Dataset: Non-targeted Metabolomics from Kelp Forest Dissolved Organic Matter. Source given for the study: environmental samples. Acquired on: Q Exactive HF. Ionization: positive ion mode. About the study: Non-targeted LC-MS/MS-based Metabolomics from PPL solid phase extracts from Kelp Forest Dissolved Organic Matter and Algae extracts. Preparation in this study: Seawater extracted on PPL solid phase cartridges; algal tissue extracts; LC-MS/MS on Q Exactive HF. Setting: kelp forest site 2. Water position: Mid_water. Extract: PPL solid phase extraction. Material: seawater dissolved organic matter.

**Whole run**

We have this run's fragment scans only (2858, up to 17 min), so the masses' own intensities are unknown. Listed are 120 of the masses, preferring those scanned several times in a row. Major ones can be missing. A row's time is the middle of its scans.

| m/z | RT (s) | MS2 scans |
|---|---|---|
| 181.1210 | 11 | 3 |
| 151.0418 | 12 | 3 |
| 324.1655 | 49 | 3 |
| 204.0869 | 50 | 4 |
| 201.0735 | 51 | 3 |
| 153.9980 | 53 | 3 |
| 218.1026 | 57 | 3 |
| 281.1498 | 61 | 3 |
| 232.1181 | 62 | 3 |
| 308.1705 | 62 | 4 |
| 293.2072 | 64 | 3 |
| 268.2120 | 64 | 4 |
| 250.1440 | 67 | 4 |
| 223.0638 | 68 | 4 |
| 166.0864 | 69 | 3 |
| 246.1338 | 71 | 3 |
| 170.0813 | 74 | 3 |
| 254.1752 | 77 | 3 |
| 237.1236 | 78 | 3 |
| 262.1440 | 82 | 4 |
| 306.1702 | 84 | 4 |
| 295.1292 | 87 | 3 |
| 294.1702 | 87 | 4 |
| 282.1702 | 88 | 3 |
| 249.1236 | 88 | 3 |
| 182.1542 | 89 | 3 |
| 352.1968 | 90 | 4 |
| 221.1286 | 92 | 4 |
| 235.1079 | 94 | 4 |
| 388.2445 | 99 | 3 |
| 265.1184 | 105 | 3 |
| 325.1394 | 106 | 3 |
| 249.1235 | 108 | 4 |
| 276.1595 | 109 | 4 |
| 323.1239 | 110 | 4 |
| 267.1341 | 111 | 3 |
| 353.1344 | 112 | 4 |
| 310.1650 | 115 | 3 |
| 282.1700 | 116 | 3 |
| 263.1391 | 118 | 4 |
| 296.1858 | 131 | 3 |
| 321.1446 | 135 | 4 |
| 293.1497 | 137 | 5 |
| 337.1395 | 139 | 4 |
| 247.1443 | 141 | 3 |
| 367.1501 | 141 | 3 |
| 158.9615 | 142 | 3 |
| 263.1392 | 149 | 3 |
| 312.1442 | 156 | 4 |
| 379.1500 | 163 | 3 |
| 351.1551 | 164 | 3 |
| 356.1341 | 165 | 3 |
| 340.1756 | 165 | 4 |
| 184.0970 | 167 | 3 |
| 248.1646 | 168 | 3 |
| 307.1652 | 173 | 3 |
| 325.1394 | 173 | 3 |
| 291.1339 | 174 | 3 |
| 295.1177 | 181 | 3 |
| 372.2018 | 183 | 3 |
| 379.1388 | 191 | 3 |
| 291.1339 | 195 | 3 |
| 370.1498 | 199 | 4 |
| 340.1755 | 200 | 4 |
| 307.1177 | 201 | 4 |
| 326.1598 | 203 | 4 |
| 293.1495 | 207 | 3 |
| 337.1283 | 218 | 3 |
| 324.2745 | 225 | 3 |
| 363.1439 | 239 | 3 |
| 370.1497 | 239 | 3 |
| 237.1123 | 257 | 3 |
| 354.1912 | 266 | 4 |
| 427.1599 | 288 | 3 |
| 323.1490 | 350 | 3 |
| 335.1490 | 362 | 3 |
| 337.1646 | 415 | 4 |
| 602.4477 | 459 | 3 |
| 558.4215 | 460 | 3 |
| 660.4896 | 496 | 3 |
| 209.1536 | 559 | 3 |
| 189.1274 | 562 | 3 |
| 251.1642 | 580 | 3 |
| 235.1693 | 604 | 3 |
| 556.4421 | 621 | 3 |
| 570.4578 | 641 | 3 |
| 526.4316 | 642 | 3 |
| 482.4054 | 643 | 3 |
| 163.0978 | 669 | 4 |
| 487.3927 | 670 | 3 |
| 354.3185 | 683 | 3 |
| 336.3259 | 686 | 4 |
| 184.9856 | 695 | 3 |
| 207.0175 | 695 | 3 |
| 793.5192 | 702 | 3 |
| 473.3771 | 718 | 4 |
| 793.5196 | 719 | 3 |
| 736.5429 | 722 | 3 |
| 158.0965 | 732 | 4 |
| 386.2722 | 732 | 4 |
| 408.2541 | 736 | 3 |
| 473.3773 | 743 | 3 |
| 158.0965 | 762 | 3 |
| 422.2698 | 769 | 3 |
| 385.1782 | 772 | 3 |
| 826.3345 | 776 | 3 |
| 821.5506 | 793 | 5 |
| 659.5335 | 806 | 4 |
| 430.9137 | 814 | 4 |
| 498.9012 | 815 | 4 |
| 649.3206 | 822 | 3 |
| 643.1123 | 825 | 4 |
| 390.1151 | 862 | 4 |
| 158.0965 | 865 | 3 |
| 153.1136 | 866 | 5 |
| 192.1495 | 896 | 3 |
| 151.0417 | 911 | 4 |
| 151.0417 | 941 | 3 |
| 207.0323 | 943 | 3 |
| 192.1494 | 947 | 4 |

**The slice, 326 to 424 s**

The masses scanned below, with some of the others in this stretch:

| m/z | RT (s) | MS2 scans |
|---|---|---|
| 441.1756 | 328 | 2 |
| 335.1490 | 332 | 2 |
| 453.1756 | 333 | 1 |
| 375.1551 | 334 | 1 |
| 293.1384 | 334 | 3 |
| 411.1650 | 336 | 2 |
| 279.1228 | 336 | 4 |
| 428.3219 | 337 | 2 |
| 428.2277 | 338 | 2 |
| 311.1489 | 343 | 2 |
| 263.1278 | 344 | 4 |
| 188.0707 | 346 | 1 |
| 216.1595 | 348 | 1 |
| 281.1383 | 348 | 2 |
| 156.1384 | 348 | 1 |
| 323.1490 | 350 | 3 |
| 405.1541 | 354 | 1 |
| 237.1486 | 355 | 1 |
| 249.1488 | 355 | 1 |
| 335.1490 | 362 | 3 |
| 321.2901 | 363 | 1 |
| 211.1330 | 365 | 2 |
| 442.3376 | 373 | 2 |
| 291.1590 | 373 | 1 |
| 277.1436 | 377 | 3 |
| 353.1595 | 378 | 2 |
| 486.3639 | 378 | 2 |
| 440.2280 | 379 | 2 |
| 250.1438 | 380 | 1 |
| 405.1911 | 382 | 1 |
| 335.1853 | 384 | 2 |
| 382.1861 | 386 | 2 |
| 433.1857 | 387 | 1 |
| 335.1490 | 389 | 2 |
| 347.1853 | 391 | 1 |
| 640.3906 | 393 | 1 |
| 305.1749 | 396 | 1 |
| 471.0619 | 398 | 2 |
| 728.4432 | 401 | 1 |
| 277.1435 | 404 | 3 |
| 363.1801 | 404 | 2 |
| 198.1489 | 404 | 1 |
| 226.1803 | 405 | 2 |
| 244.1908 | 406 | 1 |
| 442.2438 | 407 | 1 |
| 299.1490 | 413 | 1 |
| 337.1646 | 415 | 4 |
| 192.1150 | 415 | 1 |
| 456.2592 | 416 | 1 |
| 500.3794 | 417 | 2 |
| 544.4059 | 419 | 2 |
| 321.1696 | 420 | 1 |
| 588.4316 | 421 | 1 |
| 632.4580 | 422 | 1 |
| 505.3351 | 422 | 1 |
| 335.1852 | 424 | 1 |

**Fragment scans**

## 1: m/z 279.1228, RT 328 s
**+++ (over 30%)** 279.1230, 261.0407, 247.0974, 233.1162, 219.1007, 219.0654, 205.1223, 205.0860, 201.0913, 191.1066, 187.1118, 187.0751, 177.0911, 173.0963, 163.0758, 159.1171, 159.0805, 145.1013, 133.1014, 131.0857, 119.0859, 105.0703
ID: Ion formula C15H19O5+; adduct and structure open.
Peak assignments: 105.0703: C8H9+ (loss of C7H10O5); 119.0859: C9H11+ (loss of C6H8O5); 131.0857: C10H11+ (loss of C5H8O5); 133.1014: C10H13+ (loss of C5H6O5); 145.1013: C11H13+ (loss of C4H6O5); 159.0805: C11H11O+ (loss of C4H8O4); 159.1171: C12H15+ (loss of C3H4O5); 163.0758: C10H11O2+ (loss of C5H8O3); 173.0963: C12H13O+ (loss of C3H6O4); 177.0911: C11H13O2+ (loss of C4H6O3); 187.0751: C12H11O2+ (loss of C3H8O3); 187.1118: C13H15O+ (loss of C2H4O4); 191.1066: C12H15O2+ (loss of C3H4O3); 201.0913: C13H13O2+ (loss of C2H6O3); 205.0860: C12H13O3+ (loss of C3H6O2); 205.1223: C13H17O2+ (loss of C2H2O3); 219.0654: C12H11O4+ (loss of C3H8O); 247.0974: C14H15O4+ (loss of CH4O); 279.1230: C15H19O5+ (precursor)

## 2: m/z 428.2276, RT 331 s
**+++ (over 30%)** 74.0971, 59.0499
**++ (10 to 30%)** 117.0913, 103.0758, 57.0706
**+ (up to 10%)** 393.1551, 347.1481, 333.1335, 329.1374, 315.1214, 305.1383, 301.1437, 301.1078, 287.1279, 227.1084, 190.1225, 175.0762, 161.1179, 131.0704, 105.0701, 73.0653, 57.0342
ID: Low-mass fragments fit 117.0913 C6H13O2+, 103.0758 C5H11O2+, 74.0971 C4H12N+. No confident formula. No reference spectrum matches.

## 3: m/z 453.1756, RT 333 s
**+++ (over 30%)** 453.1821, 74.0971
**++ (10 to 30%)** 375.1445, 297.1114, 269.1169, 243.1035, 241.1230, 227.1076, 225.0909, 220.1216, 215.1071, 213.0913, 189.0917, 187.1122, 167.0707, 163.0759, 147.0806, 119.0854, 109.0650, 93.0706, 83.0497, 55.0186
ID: Tentative composition C22H29O10+.
Peak assignments: 55.0186: C3H3O+; 83.0497: C5H7O+; 93.0706: C7H9+; 109.0650: C7H9O+; 119.0854: C9H11+; 147.0806: C10H11O+; 163.0759: C10H11O2+; 167.0707: C9H11O3+; 187.1122: C13H15O+; 189.0917: C12H13O2+; 213.0913: C14H13O2+; 215.1071: C14H15O2+; 225.0909: C15H13O2+; 227.1076: C15H15O2+; 241.1230: C16H17O2+; 375.1445: C20H23O7+ (loss of C2H6O3); 453.1821: C22H29O10+ (precursor)

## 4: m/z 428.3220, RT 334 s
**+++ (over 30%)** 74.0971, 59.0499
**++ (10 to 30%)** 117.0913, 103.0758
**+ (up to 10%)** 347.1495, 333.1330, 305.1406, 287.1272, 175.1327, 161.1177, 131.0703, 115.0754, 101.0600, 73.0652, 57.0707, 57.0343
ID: Tentative composition C20H46NO8+.
Peak assignments: 57.0343: C3H5O+; 57.0707: C4H9+; 59.0499: C3H7O+; 103.0758: C5H11O2+; 117.0913: C6H13O2+; 161.1177: C8H17O3+

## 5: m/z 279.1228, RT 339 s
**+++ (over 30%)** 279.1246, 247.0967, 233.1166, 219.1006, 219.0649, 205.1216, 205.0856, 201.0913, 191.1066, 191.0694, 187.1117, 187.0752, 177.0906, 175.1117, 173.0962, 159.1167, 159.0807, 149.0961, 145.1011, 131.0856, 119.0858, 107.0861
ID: Ion formula C15H19O5+; adduct and structure open.
Peak assignments: 107.0861: C8H11+ (loss of C7H8O5); 119.0858: C9H11+ (loss of C6H8O5); 131.0856: C10H11+ (loss of C5H8O5); 145.1011: C11H13+ (loss of C4H6O5); 149.0961: C10H13O+ (loss of C5H6O4); 159.0807: C11H11O+ (loss of C4H8O4); 159.1167: C12H15+ (loss of C3H4O5); 173.0962: C12H13O+ (loss of C3H6O4); 175.1117: C12H15O+ (loss of C3H4O4); 177.0906: C11H13O2+ (loss of C4H6O3); 187.0752: C12H11O2+ (loss of C3H8O3); 187.1117: C13H15O+ (loss of C2H4O4); 191.1066: C12H15O2+ (loss of C3H4O3); 201.0913: C13H13O2+ (loss of C2H6O3); 205.0856: C12H13O3+ (loss of C3H6O2); 219.0649: C12H11O4+ (loss of C3H8O); 247.0967: C14H15O4+ (loss of CH4O); 279.1246: C15H19O5+ (precursor)

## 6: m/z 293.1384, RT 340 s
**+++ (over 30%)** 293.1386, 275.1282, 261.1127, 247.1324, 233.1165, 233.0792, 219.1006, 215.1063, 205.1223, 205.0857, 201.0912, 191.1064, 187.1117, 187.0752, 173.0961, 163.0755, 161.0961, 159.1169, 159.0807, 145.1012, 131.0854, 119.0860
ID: Ion formula C16H21O5+; adduct and structure open.
Peak assignments: 119.0860: C9H11+ (loss of C7H10O5); 131.0854: C10H11+ (loss of C6H10O5); 145.1012: C11H13+ (loss of C5H8O5); 159.0807: C11H11O+ (loss of C5H10O4); 159.1169: C12H15+ (loss of C4H6O5); 161.0961: C11H13O+ (loss of C5H8O4); 163.0755: C10H11O2+ (loss of C6H10O3); 173.0961: C12H13O+ (loss of C4H8O4); 187.0752: C12H11O2+ (loss of C4H10O3); 187.1117: C13H15O+ (loss of C3H6O4); 191.1064: C12H15O2+ (loss of C4H6O3); 201.0912: C13H13O2+ (loss of C3H8O3); 205.0857: C12H13O3+ (loss of C4H8O2); 205.1223: C13H17O2+ (loss of C3H4O3); 215.1063: C14H15O2+ (loss of C2H6O3); 261.1127: C15H17O4+ (loss of CH4O); 275.1282: C16H19O4+ (loss of H2O); 293.1386: C16H21O5+ (precursor)

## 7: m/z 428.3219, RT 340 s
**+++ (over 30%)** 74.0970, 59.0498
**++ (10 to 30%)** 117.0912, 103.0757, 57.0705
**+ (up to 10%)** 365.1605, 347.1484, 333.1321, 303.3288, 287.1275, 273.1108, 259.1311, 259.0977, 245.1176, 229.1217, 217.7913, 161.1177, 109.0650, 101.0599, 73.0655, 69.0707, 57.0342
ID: Tentative composition C20H46NO8+.
Peak assignments: 57.0705: C4H9+; 59.0498: C3H7O+; 103.0757: C5H11O2+; 117.0912: C6H13O2+; 161.1177: C8H17O3+

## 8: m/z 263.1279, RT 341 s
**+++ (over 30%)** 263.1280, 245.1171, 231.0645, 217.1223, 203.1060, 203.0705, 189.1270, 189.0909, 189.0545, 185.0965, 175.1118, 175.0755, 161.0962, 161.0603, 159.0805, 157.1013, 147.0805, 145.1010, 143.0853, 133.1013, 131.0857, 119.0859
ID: Ion formula C15H19O4+; adduct and structure open.
Peak assignments: 119.0859: C9H11+ (loss of C6H8O4); 131.0857: C10H11+ (loss of C5H8O4); 133.1013: C10H13+ (loss of C5H6O4); 143.0853: C11H11+ (loss of C4H8O4); 145.1010: C11H13+ (loss of C4H6O4); 147.0805: C10H11O+ (loss of C5H8O3); 157.1013: C12H13+ (loss of C3H6O4); 159.0805: C11H11O+ (loss of C4H8O3); 161.0603: C10H9O2+ (loss of C5H10O2); 161.0962: C11H13O+ (loss of C4H6O3); 175.0755: C11H11O2+ (loss of C4H8O2); 175.1118: C12H15O+ (loss of C3H4O3); 185.0965: C13H13O+ (loss of C2H6O3); 189.0545: C11H9O3+ (loss of C4H10O); 189.0909: C12H13O2+ (loss of C3H6O2); 189.1270: C13H17O+ (loss of C2H2O3); 203.0705: C12H11O3+ (loss of C3H8O); 217.1223: C14H17O2+ (loss of CH2O2); 245.1171: C15H17O3+ (loss of H2O); 263.1280: C15H19O4+ (precursor)

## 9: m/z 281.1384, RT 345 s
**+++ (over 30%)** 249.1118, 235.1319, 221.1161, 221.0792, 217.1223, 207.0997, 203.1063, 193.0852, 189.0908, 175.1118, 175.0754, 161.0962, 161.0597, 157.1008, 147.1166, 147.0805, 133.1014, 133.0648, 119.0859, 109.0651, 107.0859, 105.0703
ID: Ion formula C15H21O5+; adduct and structure open.
Peak assignments: 105.0703: C8H9+ (loss of C7H12O5); 107.0859: C8H11+ (loss of C7H10O5); 109.0651: C7H9O+ (loss of C8H12O4); 119.0859: C9H11+ (loss of C6H10O5); 133.0648: C9H9O+ (loss of C6H12O4); 133.1014: C10H13+ (loss of C5H8O5); 147.0805: C10H11O+ (loss of C5H10O4); 147.1166: C11H15+ (loss of C4H6O5); 157.1008: C12H13+ (loss of C3H8O5); 161.0597: C10H9O2+ (loss of C5H12O3); 161.0962: C11H13O+ (loss of C4H8O4); 175.0754: C11H11O2+ (loss of C4H10O3); 175.1118: C12H15O+ (loss of C3H6O4); 189.0908: C12H13O2+ (loss of C3H8O3); 203.1063: C13H15O2+ (loss of C2H6O3); 217.1223: C14H17O2+ (loss of CH2O2 + H2O)

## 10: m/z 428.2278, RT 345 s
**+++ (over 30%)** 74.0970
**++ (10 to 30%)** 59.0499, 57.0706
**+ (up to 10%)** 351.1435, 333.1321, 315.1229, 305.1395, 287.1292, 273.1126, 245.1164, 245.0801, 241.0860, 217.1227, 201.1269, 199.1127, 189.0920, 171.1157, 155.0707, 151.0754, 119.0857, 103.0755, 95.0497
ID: Tentative composition C21H34NO8+.
Peak assignments: 57.0706: C4H9+; 59.0499: C3H7O+; 74.0970: C4H12N+; 103.0755: C5H11O2+

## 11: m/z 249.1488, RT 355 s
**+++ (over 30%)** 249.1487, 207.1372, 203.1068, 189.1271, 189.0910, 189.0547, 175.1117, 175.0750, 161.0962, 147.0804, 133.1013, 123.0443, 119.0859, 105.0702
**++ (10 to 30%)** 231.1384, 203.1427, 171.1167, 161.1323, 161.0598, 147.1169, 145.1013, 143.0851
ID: Likely formula C15H20O3 ([M+H]+, ion C15H21O3+).
Peak assignments: 105.0702: C8H9+ (loss of C7H12O3); 119.0859: C9H11+ (loss of C6H10O3); 123.0443: C7H7O2+ (loss of C8H14O); 133.1013: C10H13+ (loss of C5H8O3); 143.0851: C11H11+ (loss of C4H10O3); 145.1013: C11H13+ (loss of C4H8O3); 147.0804: C10H11O+ (loss of C5H10O2); 147.1169: C11H15+ (loss of C4H6O3); 161.0598: C10H9O2+ (loss of C5H12O); 161.0962: C11H13O+ (loss of C4H8O2); 161.1323: C12H17+ (loss of C3H4O3); 171.1167: C13H15+ (loss of C2H6O3); 175.0750: C11H11O2+ (loss of C4H10O); 175.1117: C12H15O+ (loss of C3H6O2); 189.0910: C12H13O2+ (loss of C3H8O); 189.1271: C13H17O+ (loss of C2H4O2); 203.1068: C13H15O2+ (loss of C2H6O); 203.1427: C14H19O+ (loss of CH2O2); 231.1384: C15H19O2+ (loss of H2O); 249.1487: C15H21O3+ (precursor)

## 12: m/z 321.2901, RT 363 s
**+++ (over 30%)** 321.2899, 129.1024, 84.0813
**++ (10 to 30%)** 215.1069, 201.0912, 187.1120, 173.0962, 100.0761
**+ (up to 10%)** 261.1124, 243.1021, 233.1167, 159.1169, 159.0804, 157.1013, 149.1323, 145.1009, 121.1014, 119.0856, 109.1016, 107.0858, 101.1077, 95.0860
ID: Tentative composition C20H37N2O+. This spectrum alone may not be enough to confirm it.
Peak assignments: 84.0813: C5H10N+; 95.0860: C7H11+; 100.0761: C5H10NO+; 101.1077: C5H13N2+; 107.0858: C8H11+; 109.1016: C8H13+; 119.0856: C9H11+; 121.1014: C9H13+; 129.1024: C6H13N2O+ (loss of C14H24); 145.1009: C11H13+; 149.1323: C11H17+ (loss of C9H20N2O); 157.1013: C12H13+; 159.0804: C11H11O+; 159.1169: C12H15+; 173.0962: C12H13O+; 321.2899: C20H37N2O+ (precursor)

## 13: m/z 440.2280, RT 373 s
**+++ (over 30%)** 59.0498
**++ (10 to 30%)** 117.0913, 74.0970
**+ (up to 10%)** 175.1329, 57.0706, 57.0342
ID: Tentative composition C22H34NO8+.
Peak assignments: 57.0342: C3H5O+; 59.0498: C3H7O+; 117.0913: C6H13O2+; 175.1329: C9H19O3+

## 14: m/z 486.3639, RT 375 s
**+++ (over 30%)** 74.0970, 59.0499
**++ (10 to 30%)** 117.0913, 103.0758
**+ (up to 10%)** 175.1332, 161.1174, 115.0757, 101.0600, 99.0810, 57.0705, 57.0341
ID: Tentative composition C23H52NO9+.
Peak assignments: 57.0341: C3H5O+; 57.0705: C4H9+; 59.0499: C3H7O+; 103.0758: C5H11O2+; 117.0913: C6H13O2+

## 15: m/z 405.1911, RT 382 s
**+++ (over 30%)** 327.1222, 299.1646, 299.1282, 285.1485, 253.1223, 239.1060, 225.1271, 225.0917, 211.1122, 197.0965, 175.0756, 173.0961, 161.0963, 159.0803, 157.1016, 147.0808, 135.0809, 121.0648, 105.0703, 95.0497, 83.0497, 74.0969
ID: Tentative composition C22H29O7+.
Peak assignments: 83.0497: C5H7O+; 95.0497: C6H7O+; 105.0703: C8H9+; 121.0648: C8H9O+; 135.0809: C9H11O+; 147.0808: C10H11O+; 157.1016: C12H13+; 159.0803: C11H11O+; 161.0963: C11H13O+; 173.0961: C12H13O+; 175.0756: C11H11O2+; 197.0965: C14H13O+; 211.1122: C15H15O+ (loss of C7H14O6); 225.0917: C15H13O2+ (loss of C7H16O5); 225.1271: C16H17O+ (loss of C6H12O6); 253.1223: C17H17O2+ (loss of C5H12O5); 285.1485: C18H21O3+ (loss of C4H8O4); 299.1282: C18H19O4+ (loss of C4H10O3); 299.1646: C19H23O3+ (loss of C3H6O4)

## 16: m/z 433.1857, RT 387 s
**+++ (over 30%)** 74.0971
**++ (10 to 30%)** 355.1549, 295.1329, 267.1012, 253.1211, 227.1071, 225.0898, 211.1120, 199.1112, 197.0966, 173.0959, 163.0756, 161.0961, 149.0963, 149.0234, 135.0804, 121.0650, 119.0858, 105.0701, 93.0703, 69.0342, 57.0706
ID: Tentative composition C23H29O8+.
Peak assignments: 57.0706: C4H9+; 69.0342: C4H5O+; 93.0703: C7H9+; 105.0701: C8H9+; 119.0858: C9H11+; 121.0650: C8H9O+; 135.0804: C9H11O+; 149.0234: C8H5O3+; 149.0963: C10H13O+; 161.0961: C11H13O+; 163.0756: C10H11O2+; 173.0959: C12H13O+; 197.0966: C14H13O+; 211.1120: C15H15O+; 227.1071: C15H15O2+; 295.1329: C19H19O3+ (loss of C4H10O5); 355.1549: C21H23O5+ (loss of C2H6O3)

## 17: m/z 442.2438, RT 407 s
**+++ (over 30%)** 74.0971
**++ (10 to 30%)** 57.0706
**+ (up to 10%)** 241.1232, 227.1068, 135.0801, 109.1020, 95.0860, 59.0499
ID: Tentative composition C22H36NO8+.
Peak assignments: 57.0706: C4H9+

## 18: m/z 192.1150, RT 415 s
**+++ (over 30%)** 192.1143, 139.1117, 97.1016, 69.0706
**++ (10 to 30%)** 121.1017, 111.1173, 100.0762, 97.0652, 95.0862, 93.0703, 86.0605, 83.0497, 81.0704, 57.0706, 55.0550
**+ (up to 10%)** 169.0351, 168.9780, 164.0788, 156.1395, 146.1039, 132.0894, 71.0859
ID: Mass differences fit HCl to 156.1395. Low-mass fragments fit 121.1017 C9H13+, 111.1173 C8H15+, 100.0762 C5H10NO+, 97.1016 C7H13+, 97.0652 C6H9O+, 95.0862 C7H11+, 93.0703 C7H9+, 86.0605 C4H8NO+, 83.0497 C5H7O+, 81.0704 C6H9+, 71.0859 C5H11+. No confident formula. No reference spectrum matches.

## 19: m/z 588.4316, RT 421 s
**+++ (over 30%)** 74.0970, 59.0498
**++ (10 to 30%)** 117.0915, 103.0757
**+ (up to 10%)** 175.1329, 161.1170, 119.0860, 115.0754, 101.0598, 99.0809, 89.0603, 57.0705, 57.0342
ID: Tentative composition C28H62NO11+.
Peak assignments: 57.0342: C3H5O+; 59.0498: C3H7O+; 89.0603: C4H9O2+; 101.0598: C5H9O2+; 103.0757: C5H11O2+; 117.0915: C6H13O2+; 161.1170: C8H17O3+

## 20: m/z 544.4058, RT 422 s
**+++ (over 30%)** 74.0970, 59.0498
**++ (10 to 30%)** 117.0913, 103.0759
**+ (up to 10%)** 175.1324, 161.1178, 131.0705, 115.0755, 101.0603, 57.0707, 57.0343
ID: Tentative composition C26H58NO10+.
Peak assignments: 57.0343: C3H5O+; 59.0498: C3H7O+; 103.0759: C5H11O2+; 117.0913: C6H13O2+; 161.1178: C8H17O3+

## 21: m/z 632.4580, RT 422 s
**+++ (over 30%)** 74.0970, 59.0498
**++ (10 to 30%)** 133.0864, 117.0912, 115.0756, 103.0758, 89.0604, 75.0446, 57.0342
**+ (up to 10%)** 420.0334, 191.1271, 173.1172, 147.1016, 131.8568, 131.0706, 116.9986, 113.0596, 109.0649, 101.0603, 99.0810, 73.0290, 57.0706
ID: Tentative composition C30H66NO12+.
Peak assignments: 57.0342: C3H5O+; 59.0498: C3H7O+; 73.0290: C3H5O2+; 75.0446: C3H7O2+; 89.0604: C4H9O2+; 99.0810: C6H11O+; 101.0603: C5H9O2+; 103.0758: C5H11O2+; 115.0756: C6H11O2+; 117.0912: C6H13O2+; 133.0864: C6H13O3+; 147.1016: C7H15O3+; 173.1172: C9H17O3+

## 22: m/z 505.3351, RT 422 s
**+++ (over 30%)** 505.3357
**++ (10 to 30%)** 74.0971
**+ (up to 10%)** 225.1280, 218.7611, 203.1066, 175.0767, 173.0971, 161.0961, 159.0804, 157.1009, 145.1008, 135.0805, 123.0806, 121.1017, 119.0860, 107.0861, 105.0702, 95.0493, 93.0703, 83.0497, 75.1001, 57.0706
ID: Ion formula C24H50NaO9+; adduct and structure open. Another ion of the same compound would help confirm this.
Peak assignments: 57.0706: C4H9+; 83.0497: C5H7O+; 93.0703: C7H9+; 95.0493: C6H7O+; 105.0702: C8H9+; 107.0861: C8H11+; 119.0860: C9H11+; 121.1017: C9H13+; 123.0806: C8H11O+; 135.0805: C9H11O+; 145.1008: C11H13+; 157.1009: C12H13+; 159.0804: C11H11O+; 161.0961: C11H13O+; 173.0971: C12H13O+; 175.0767: C11H11O2+; 203.1066: C13H15O2+; 225.1280: C16H17O+; 505.3357: C24H50NaO9+ (precursor)

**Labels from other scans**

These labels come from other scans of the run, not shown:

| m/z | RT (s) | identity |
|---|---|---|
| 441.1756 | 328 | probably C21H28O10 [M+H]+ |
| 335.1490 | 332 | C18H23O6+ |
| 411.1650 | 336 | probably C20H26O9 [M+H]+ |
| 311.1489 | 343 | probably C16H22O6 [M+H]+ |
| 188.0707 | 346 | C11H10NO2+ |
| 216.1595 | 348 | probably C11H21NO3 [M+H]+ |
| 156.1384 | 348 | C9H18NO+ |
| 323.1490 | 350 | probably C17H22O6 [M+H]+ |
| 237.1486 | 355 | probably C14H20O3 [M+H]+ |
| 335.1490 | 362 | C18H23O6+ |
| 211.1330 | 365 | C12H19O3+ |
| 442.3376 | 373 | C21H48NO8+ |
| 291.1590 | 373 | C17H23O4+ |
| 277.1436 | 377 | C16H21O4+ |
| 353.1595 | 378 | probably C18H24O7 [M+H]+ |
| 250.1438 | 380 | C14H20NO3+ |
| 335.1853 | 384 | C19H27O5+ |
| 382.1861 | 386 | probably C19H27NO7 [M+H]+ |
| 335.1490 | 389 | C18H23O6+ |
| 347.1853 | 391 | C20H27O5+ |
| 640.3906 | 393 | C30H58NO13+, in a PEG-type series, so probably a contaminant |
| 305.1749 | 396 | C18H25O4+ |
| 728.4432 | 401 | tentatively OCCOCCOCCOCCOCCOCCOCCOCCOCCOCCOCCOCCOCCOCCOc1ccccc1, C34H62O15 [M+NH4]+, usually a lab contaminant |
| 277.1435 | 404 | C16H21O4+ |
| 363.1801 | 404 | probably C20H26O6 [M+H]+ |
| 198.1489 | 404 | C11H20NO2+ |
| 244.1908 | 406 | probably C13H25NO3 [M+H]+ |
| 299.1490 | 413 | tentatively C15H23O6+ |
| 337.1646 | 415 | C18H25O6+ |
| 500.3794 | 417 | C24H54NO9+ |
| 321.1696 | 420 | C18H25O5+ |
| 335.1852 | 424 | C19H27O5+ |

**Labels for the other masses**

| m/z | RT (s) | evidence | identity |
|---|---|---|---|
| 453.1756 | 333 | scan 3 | tentatively C22H29O10+ |
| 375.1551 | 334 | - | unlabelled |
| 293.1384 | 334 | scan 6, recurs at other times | C16H21O5+ (perhaps background, or a peak's tail) |
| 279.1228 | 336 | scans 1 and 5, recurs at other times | C15H19O5+ (perhaps background, or a peak's tail) |
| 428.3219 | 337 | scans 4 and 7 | tentatively C20H46NO8+ |
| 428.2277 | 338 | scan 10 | tentatively C21H34NO8+ |
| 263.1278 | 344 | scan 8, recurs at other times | C15H19O4+ (perhaps background, or a peak's tail) |
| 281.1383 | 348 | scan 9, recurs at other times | C15H21O5+ (perhaps background, or a peak's tail) |
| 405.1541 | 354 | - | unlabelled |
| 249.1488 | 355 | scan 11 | probably C15H20O3 [M+H]+ |
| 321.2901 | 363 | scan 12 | tentatively C20H37N2O+ |
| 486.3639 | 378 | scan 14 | tentatively C23H52NO9+ |
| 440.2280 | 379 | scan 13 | tentatively C22H34NO8+ |
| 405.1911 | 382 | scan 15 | tentatively C22H29O7+ |
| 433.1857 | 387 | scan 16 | tentatively C23H29O8+ |
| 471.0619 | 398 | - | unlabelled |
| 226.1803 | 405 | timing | probably [M+H-H2O]+ of the molecule that gives 244.1908 (C13H25NO3) |
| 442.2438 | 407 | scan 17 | tentatively C22H36NO8+ |
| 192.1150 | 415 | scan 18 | unlabelled |
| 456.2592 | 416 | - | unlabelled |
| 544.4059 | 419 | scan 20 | tentatively C26H58NO10+ |
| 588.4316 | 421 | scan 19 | tentatively C28H62NO11+ |
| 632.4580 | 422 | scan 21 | tentatively C30H66NO12+ |
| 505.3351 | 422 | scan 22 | probably C24H50NaO9+ |

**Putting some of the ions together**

- At 406 s, 2 masses probably come from one molecule, C13H25NO3: 244.1908 [M+H]+ and 226.1803 [M+H-H2O]+.